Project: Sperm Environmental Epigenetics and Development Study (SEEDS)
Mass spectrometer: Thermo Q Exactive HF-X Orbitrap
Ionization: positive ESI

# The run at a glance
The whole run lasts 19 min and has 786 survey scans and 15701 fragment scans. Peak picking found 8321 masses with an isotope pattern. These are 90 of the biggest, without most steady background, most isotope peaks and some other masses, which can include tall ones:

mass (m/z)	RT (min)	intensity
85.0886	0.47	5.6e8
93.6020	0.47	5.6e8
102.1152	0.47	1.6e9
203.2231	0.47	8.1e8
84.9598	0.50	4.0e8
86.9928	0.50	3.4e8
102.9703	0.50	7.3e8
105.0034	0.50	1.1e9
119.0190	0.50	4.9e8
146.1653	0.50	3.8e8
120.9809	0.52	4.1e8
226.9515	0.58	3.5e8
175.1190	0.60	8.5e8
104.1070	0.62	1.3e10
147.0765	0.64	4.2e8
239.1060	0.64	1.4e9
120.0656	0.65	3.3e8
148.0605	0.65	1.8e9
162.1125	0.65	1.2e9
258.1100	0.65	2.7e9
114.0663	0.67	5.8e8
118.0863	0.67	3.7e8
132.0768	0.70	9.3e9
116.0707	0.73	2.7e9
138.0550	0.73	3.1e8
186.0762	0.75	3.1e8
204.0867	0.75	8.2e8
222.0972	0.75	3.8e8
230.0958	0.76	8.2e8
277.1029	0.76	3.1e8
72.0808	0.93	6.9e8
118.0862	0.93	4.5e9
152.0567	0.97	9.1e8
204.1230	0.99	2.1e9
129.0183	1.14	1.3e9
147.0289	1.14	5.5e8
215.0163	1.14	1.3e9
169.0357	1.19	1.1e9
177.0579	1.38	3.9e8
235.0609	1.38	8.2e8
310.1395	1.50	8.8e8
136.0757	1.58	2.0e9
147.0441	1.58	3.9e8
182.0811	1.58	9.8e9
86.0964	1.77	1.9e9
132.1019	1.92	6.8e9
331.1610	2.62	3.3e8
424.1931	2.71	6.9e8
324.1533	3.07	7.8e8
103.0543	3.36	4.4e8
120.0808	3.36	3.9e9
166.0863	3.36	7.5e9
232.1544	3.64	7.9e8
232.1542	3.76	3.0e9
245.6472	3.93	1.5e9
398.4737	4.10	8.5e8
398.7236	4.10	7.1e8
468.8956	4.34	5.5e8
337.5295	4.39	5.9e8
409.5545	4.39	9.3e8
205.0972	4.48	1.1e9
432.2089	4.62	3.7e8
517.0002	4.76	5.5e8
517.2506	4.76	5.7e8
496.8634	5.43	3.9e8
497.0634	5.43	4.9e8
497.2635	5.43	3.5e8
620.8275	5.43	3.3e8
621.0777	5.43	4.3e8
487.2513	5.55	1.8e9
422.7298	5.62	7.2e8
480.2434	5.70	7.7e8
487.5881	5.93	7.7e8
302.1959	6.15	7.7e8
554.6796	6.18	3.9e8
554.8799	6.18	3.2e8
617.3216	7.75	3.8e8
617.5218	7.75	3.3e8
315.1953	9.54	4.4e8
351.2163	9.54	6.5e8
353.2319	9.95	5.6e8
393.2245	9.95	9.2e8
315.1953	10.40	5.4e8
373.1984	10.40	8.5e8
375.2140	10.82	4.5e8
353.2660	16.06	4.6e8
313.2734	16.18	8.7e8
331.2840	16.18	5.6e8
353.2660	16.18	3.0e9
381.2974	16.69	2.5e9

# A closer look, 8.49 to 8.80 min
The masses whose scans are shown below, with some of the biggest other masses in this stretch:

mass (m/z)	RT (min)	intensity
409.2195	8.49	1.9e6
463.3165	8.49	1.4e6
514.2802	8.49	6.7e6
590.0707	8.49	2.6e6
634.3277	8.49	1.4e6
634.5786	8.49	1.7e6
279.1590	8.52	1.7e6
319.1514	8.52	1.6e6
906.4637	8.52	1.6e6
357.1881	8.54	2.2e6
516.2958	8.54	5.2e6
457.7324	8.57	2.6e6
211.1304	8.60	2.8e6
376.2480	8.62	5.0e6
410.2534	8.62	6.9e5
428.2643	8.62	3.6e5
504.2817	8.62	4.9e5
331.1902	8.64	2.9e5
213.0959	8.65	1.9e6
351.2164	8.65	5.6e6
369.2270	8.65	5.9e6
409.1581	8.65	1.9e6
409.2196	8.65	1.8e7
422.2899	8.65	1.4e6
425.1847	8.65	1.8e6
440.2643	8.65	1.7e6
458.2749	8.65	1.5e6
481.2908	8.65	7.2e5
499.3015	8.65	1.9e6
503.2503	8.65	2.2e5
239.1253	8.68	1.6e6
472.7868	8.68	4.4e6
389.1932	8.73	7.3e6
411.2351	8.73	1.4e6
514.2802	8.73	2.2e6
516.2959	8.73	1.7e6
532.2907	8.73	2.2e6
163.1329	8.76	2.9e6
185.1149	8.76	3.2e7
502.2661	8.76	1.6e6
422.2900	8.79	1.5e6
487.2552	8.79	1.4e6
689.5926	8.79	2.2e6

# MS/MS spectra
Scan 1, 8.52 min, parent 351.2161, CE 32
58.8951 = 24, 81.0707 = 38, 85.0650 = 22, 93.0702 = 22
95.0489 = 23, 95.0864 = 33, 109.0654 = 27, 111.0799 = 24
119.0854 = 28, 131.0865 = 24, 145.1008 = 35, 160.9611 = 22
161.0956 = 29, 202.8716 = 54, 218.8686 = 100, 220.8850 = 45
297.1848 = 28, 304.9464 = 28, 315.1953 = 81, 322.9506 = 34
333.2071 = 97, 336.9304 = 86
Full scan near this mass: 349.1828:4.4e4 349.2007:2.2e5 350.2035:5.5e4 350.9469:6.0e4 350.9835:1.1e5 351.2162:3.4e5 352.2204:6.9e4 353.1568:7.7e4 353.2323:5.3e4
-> Likely formula C20H30O5 ([M+H]+, ion C20H31O5+). Confidence 0.72.
Fragment ions:
- 81.0707 = C6H9+
- 85.0650 = C5H9O+
- 93.0702 = C7H9+
- 95.0489 = C6H7O+
- 95.0864 = C7H11+
- 109.0654 = C7H9O+
- 111.0799 = C7H11O+
- 119.0854 = C9H11+
- 131.0865 = C10H11+
- 145.1008 = C11H13+
- 161.0956 = C11H13O+
- 297.1848 = C20H25O2+ loss of 3 H2O
- 315.1953 = C20H27O3+ loss of 2 H2O
- 333.2071 = C20H29O4+ loss of H2O

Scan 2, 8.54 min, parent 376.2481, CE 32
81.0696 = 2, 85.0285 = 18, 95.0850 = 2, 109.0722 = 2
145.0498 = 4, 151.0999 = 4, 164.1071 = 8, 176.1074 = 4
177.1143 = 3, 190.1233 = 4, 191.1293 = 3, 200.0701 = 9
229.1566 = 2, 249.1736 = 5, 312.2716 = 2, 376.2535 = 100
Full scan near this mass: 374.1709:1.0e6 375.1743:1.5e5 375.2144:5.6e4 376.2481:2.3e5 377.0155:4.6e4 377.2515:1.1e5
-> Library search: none. No confident formula. By mass alone: 164.1071 C10H14NO+, 145.0498 C6H9O4+, 95.0850 C7H11+, 85.0285 C4H5O2+, 81.0696 C6H9+.

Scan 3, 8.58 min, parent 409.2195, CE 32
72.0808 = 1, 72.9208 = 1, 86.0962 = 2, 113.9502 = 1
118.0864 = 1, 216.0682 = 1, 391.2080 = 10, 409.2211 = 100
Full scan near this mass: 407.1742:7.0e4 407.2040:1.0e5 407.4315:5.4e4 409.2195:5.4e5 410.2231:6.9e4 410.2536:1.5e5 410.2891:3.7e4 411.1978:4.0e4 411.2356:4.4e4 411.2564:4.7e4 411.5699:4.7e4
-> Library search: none. Ranked ion formulas (unconfirmed): C17H33N2O9+, score 0.21. By mass alone: 118.0864 C5H12NO2+, 86.0962 C5H12N+, 72.0808 C4H10N+. Commonly read as 86.0962 (leucine or isoleucine immonium), though other structures fit.

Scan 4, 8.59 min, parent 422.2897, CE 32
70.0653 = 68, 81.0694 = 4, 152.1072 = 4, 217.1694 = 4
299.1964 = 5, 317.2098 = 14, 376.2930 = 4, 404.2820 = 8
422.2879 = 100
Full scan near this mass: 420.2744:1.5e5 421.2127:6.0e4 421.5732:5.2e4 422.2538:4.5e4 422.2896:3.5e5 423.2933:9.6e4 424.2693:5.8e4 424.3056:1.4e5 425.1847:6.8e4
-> Composition C24H40NO5+; not identified further. A better scan would help confirm this. Confidence 0.97.
Fragment ions:
- 70.0653 = C4H8N+
- 81.0694 = C6H9+
- 152.1072 = C9H14NO+
- 422.2879 = C24H40NO5+ precursor

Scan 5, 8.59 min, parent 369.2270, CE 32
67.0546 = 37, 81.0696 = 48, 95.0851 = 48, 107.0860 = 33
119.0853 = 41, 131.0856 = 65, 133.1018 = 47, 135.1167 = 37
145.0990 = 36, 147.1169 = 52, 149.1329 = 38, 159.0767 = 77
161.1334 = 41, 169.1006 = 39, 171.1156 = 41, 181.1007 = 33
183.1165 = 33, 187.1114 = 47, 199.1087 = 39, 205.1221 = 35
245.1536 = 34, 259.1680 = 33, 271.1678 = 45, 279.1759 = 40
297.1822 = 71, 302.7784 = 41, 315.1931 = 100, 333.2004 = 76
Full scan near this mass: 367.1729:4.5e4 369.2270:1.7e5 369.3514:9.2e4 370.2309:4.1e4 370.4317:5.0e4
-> Likely formula C20H32O6 ([M+H]+, ion C20H33O6+). Confidence 0.71.
Fragment ions:
- 67.0546 = C5H7+
- 81.0696 = C6H9+
- 95.0851 = C7H11+
- 107.0860 = C8H11+
- 119.0853 = C9H11+
- 131.0856 = C10H11+
- 133.1018 = C10H13+
- 135.1167 = C10H15+
- 147.1169 = C11H15+
- 149.1329 = C11H17+
- 161.1334 = C12H17+
- 169.1006 = C13H13+
- 181.1007 = C14H13+
- 183.1165 = C14H15+
- 187.1114 = C13H15O+
- 205.1221 = C13H17O2+

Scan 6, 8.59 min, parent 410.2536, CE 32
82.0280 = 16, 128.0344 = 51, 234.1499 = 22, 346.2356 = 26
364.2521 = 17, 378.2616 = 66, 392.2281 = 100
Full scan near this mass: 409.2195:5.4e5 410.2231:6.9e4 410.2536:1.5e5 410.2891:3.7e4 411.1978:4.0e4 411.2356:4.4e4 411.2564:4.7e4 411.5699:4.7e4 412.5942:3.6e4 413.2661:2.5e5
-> Ion formula probably C22H36NO6+. A better scan would help confirm this.

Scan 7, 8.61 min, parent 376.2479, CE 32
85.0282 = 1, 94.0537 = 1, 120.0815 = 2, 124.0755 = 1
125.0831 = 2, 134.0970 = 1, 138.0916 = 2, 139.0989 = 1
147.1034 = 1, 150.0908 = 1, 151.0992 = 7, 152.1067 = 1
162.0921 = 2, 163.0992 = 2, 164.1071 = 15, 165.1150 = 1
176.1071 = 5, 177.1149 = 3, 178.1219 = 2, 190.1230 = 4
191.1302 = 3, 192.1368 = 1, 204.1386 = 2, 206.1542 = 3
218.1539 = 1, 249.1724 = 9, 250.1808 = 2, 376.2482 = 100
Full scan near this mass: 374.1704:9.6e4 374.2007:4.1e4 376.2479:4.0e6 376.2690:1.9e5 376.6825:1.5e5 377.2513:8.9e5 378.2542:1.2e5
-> Composition C22H34NO4+; not identified further. Confidence 1.00.
Fragment ions:
- 120.0815 = C8H10N+
- 124.0755 = C7H10NO+
- 134.0970 = C9H12N+
- 138.0916 = C8H12NO+
- 150.0908 = C9H12NO+
- 151.0992 = C9H13NO+•
- 152.1067 = C9H14NO+
- 162.0921 = C10H12NO+
- 163.0992 = C10H13NO+•
- 164.1071 = C10H14NO+
- 176.1071 = C11H14NO+
- 178.1219 = C11H16NO+
- 190.1230 = C12H16NO+
- 191.1302 = C12H17NO+•
- 204.1386 = C13H18NO+
- 206.1542 = C13H20NO+
- 218.1539 = C14H20NO+
- 249.1724 = C15H23NO2+•
- 250.1808 = C15H24NO2+
- 376.2482 = C22H34NO4+ precursor

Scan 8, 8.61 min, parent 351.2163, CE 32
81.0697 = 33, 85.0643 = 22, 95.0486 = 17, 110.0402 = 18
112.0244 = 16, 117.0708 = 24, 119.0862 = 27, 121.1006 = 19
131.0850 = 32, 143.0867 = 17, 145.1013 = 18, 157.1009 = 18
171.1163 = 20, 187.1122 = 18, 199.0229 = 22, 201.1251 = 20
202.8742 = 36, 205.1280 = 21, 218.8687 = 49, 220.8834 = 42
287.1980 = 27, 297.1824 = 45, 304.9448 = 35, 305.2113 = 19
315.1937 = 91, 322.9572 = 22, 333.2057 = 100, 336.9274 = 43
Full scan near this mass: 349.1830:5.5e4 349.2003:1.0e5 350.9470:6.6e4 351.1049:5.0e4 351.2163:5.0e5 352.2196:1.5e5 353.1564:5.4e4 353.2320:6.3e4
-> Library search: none. No confident formula. Mass differences fit H2O to 333.2057, CH2O2 to 305.2113. By mass alone: 171.1163 C13H15+, 157.1009 C12H13+, 145.1013 C11H13+, 119.0862 C9H11+, 81.0697 C6H9+.

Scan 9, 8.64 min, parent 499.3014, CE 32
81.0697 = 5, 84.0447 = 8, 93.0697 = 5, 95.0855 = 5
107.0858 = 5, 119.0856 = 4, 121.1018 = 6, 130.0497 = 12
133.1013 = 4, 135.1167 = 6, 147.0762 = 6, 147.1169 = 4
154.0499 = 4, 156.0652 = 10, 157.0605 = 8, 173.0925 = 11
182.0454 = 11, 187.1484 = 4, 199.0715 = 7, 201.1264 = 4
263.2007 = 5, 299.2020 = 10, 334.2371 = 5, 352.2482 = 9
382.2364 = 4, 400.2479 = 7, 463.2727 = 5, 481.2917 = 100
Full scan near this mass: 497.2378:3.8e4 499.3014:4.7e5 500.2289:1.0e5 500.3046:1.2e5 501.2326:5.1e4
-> Likely formula C25H42N2O8 ([M+H]+, ion C25H43N2O8+). Confidence 0.92.
Fragment ions:
- 81.0697 = C6H9+
- 84.0447 = C4H6NO+
- 93.0697 = C7H9+
- 95.0855 = C7H11+
- 107.0858 = C8H11+
- 121.1018 = C9H13+
- 130.0497 = C5H8NO3+
- 135.1167 = C10H15+
- 147.0762 = C5H11N2O3+
- 147.1169 = C11H15+
- 154.0499 = C7H8NO3+
- 156.0652 = C7H10NO3+
- 157.0605 = C6H9N2O3+
- 173.0925 = C7H13N2O3+
- 182.0454 = C8H8NO4+
- 199.0715 = C8H11N2O4+
- 263.2007 = C17H27O2+
- 334.2371 = C20H32NO3+
- 352.2482 = C20H34NO4+
- 400.2479 = C24H34NO4+
- 481.2917 = C25H41N2O7+ loss of H2O

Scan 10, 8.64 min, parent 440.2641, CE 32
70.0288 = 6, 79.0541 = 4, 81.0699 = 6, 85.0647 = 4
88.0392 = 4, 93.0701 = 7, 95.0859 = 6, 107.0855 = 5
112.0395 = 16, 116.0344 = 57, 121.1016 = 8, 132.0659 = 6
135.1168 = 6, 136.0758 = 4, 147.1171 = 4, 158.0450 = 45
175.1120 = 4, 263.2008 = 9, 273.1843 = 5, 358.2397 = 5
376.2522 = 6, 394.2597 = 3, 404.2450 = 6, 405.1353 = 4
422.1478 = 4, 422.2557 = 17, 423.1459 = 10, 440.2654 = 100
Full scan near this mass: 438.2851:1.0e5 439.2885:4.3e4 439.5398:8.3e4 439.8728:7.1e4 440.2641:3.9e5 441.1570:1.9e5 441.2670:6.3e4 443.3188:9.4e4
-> Ion formula probably C23H38NO7+. Confidence 0.86.
Fragment ions:
- 70.0288 = C3H4NO+
- 79.0541 = C6H7+
- 81.0699 = C6H9+
- 85.0647 = C5H9O+
- 88.0392 = C3H6NO2+
- 93.0701 = C7H9+
- 95.0859 = C7H11+
- 107.0855 = C8H11+
- 112.0395 = C5H6NO2+
- 116.0344 = C4H6NO3+
- 121.1016 = C9H13+
- 132.0659 = C5H10NO3+
- 135.1168 = C10H15+
- 136.0758 = C8H10NO+
- 147.1171 = C11H15+
- 158.0450 = C6H8NO4+
- 175.1120 = C12H15O+
- 263.2008 = C17H27O2+
- 273.1843 = C18H25O2+
- 394.2597 = C22H36NO5+ loss of CH2O2
- 404.2450 = C23H34NO5+ loss of 2 H2O
- 422.2557 = C23H36NO6+ loss of H2O
- 440.2654 = C23H38NO7+ precursor

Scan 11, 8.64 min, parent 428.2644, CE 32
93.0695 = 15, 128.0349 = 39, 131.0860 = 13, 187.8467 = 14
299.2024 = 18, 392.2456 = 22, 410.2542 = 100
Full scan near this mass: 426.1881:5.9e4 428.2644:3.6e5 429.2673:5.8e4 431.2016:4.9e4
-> Composition C22H38NO7+; not identified further. Confidence 0.98.
Fragment ions:
- 93.0695 = C7H9+
- 128.0349 = C5H6NO3+
- 131.0860 = C10H11+
- 410.2542 = C22H36NO6+ loss of H2O

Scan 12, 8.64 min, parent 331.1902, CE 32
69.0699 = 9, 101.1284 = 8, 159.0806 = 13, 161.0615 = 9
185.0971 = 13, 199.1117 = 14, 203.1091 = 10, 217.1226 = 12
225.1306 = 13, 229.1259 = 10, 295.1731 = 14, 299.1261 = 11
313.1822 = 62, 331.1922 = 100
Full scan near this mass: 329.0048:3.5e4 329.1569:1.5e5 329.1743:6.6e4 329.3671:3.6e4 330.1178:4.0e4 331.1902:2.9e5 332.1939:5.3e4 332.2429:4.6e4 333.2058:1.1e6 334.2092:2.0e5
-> Ion formula probably C20H27O4+.

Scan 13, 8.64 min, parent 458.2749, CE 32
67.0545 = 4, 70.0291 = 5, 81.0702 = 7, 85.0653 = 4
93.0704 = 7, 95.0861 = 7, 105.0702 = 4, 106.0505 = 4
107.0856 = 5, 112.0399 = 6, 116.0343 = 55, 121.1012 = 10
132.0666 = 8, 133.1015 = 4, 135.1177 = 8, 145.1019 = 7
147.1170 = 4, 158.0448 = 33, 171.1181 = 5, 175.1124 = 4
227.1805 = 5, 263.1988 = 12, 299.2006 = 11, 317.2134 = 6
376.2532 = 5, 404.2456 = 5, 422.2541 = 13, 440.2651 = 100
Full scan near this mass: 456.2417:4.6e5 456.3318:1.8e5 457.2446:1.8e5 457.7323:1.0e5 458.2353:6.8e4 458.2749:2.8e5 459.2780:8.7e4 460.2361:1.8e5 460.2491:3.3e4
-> Ion formula probably C23H40NO8+. Confidence 0.86.
Fragment ions:
- 67.0545 = C5H7+
- 70.0291 = C3H4NO+
- 81.0702 = C6H9+
- 85.0653 = C5H9O+
- 93.0704 = C7H9+
- 95.0861 = C7H11+
- 105.0702 = C8H9+
- 106.0505 = C3H8NO3+
- 107.0856 = C8H11+
- 112.0399 = C5H6NO2+
- 116.0343 = C4H6NO3+
- 121.1012 = C9H13+
- 132.0666 = C5H10NO3+
- 133.1015 = C10H13+
- 135.1177 = C10H15+
- 145.1019 = C11H13+
- 147.1170 = C11H15+
- 158.0448 = C6H8NO4+
- 175.1124 = C12H15O+
- 227.1805 = C17H23+
- 299.2006 = C20H27O2+
- 422.2541 = C23H36NO6+ loss of 2 H2O
- 440.2651 = C23H38NO7+ loss of H2O

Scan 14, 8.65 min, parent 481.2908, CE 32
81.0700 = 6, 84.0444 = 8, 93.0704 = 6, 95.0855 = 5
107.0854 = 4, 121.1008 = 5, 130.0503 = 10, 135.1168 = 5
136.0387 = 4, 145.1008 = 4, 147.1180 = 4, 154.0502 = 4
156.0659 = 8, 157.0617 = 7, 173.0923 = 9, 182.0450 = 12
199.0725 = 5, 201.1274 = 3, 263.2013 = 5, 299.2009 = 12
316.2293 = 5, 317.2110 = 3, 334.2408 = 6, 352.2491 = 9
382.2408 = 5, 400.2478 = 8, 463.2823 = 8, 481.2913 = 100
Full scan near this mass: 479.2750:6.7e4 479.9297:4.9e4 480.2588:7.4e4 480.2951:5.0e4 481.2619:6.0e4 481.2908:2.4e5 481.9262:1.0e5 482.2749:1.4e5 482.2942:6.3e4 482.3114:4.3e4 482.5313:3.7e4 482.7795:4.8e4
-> Appears at about the same time as scan 9, and the two masses fit one molecule, C25H42N2O8, as [M+H]+ there and [M+H-H2O]+ here. So this ion is probably C25H41N2O7+.
Fragment ions:
- 81.0700 = C6H9+
- 84.0444 = C4H6NO+
- 93.0704 = C7H9+
- 95.0855 = C7H11+
- 107.0854 = C8H11+
- 121.1008 = C9H13+
- 130.0503 = C5H8NO3+
- 135.1168 = C10H15+
- 136.0387 = C7H6NO2+
- 145.1008 = C11H13+
- 154.0502 = C7H8NO3+
- 156.0659 = C7H10NO3+
- 157.0617 = C6H9N2O3+
- 173.0923 = C7H13N2O3+
- 182.0450 = C8H8NO4+
- 201.1274 = C14H17O+
- 263.2013 = C17H27O2+
- 299.2009 = C20H27O2+
- 317.2110 = C20H29O3+
- 334.2408 = C23H30N2+•
- 352.2491 = C20H34NO4+
- 400.2478 = C24H34NO4+
- 463.2823 = C25H39N2O6+ loss of H2O
- 481.2913 = C25H41N2O7+ precursor

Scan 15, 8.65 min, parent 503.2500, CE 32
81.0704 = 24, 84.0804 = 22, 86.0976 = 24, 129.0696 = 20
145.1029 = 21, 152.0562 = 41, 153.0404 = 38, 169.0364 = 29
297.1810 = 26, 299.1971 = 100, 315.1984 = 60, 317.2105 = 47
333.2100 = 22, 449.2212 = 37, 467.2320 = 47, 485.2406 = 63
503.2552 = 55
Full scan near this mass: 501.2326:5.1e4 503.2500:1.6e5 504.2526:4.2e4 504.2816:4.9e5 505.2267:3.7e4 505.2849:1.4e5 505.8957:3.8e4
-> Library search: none. No confident formula. Mass differences fit H2O to 485.2406. By mass alone: 129.0696 C10H9+, 84.0804 C5H10N+, 81.0704 C6H9+. Commonly read as 84.0804 (lysine or pipecolate immonium), though other structures fit.

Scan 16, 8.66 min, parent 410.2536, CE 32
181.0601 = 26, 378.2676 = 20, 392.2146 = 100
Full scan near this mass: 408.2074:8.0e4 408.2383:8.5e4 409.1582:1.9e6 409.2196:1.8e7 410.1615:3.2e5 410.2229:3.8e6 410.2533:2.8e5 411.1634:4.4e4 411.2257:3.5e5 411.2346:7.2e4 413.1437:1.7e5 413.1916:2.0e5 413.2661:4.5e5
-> Comes out with scan 11, which has this ion among its fragments, so it may be a piece broken off in the ion source. Going by this scan only: Composition C22H36NO6+; not identified further. A better scan would help confirm this. The spectrum may be mixed.

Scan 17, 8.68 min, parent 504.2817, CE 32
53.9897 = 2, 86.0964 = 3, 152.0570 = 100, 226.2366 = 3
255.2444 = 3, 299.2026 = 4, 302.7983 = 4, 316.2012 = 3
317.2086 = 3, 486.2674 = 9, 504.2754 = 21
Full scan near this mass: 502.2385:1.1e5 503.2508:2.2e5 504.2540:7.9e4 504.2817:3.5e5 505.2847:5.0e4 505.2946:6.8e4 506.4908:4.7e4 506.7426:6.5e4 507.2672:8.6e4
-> Likely formula C25H37N5O6 ([M+H]+, ion C25H38N5O6+). Confidence 0.77. Class: Fatty Acyls.
Fragment ions:
- 152.0570 = C5H6N5O+
Ranked candidates for C25H37N5O6 [M+H]+:
- 14% O=C(CCCCCCC1C(=O)CC(O)C1C=CC(O)CCCCCO)Nc1nc2[nH]cnc2c(=O)[nH]1 (in silico)
- 86% other

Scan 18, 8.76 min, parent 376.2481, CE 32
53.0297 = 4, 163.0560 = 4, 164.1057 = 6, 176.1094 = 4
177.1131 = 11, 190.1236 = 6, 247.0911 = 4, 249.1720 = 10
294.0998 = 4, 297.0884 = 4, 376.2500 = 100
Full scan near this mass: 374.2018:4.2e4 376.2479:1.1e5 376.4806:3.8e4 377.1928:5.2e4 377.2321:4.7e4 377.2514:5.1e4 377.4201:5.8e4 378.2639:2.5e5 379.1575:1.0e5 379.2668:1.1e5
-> Ion formula probably C22H34NO4+. A better scan would help confirm this.

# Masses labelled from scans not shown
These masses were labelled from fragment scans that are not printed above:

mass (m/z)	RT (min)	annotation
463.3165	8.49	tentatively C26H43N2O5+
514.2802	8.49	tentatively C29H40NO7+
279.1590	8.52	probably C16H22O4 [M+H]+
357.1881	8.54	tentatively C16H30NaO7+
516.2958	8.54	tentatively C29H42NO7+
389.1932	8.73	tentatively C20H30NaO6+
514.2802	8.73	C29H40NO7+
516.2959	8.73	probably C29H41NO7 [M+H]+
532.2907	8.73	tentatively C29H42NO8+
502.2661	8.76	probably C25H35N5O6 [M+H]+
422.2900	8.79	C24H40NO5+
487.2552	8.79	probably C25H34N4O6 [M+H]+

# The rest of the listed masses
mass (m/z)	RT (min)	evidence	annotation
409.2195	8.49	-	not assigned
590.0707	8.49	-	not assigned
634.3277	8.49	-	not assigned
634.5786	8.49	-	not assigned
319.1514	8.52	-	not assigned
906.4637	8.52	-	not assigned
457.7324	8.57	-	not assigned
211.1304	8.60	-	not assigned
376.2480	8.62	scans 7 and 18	C22H34NO4+
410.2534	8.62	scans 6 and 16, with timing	C22H36NO6+, probably an in-source fragment of the molecule that gives 428.2643 (C22H38NO7+)
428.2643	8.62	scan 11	C22H38NO7+
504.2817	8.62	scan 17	probably C25H37N5O6 [M+H]+
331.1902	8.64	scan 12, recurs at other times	tentatively C20H27O4+ (perhaps background, or a peak's tail)
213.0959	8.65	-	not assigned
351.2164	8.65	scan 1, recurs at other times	probably C20H30O5 [M+H]+ (perhaps background, or a peak's tail)
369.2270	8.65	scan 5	probably C20H32O6 [M+H]+
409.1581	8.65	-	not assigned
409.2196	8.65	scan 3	not assigned
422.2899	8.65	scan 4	probably C24H40NO5+
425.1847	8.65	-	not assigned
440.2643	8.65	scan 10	tentatively C23H38NO7+
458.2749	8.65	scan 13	tentatively C23H40NO8+
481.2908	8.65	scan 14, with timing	probably [M+H-H2O]+ of the molecule that gives 499.3015 (C25H42N2O8)
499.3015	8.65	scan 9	probably C25H42N2O8 [M+H]+
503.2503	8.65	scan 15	not assigned
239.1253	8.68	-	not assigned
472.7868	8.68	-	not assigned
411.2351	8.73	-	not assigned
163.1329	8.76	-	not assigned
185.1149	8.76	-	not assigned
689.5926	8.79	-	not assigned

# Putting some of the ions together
- At 8.65 min, 2 masses probably come from one molecule, C25H42N2O8: 499.3015 [M+H]+ and 481.2908 [M+H-H2O]+.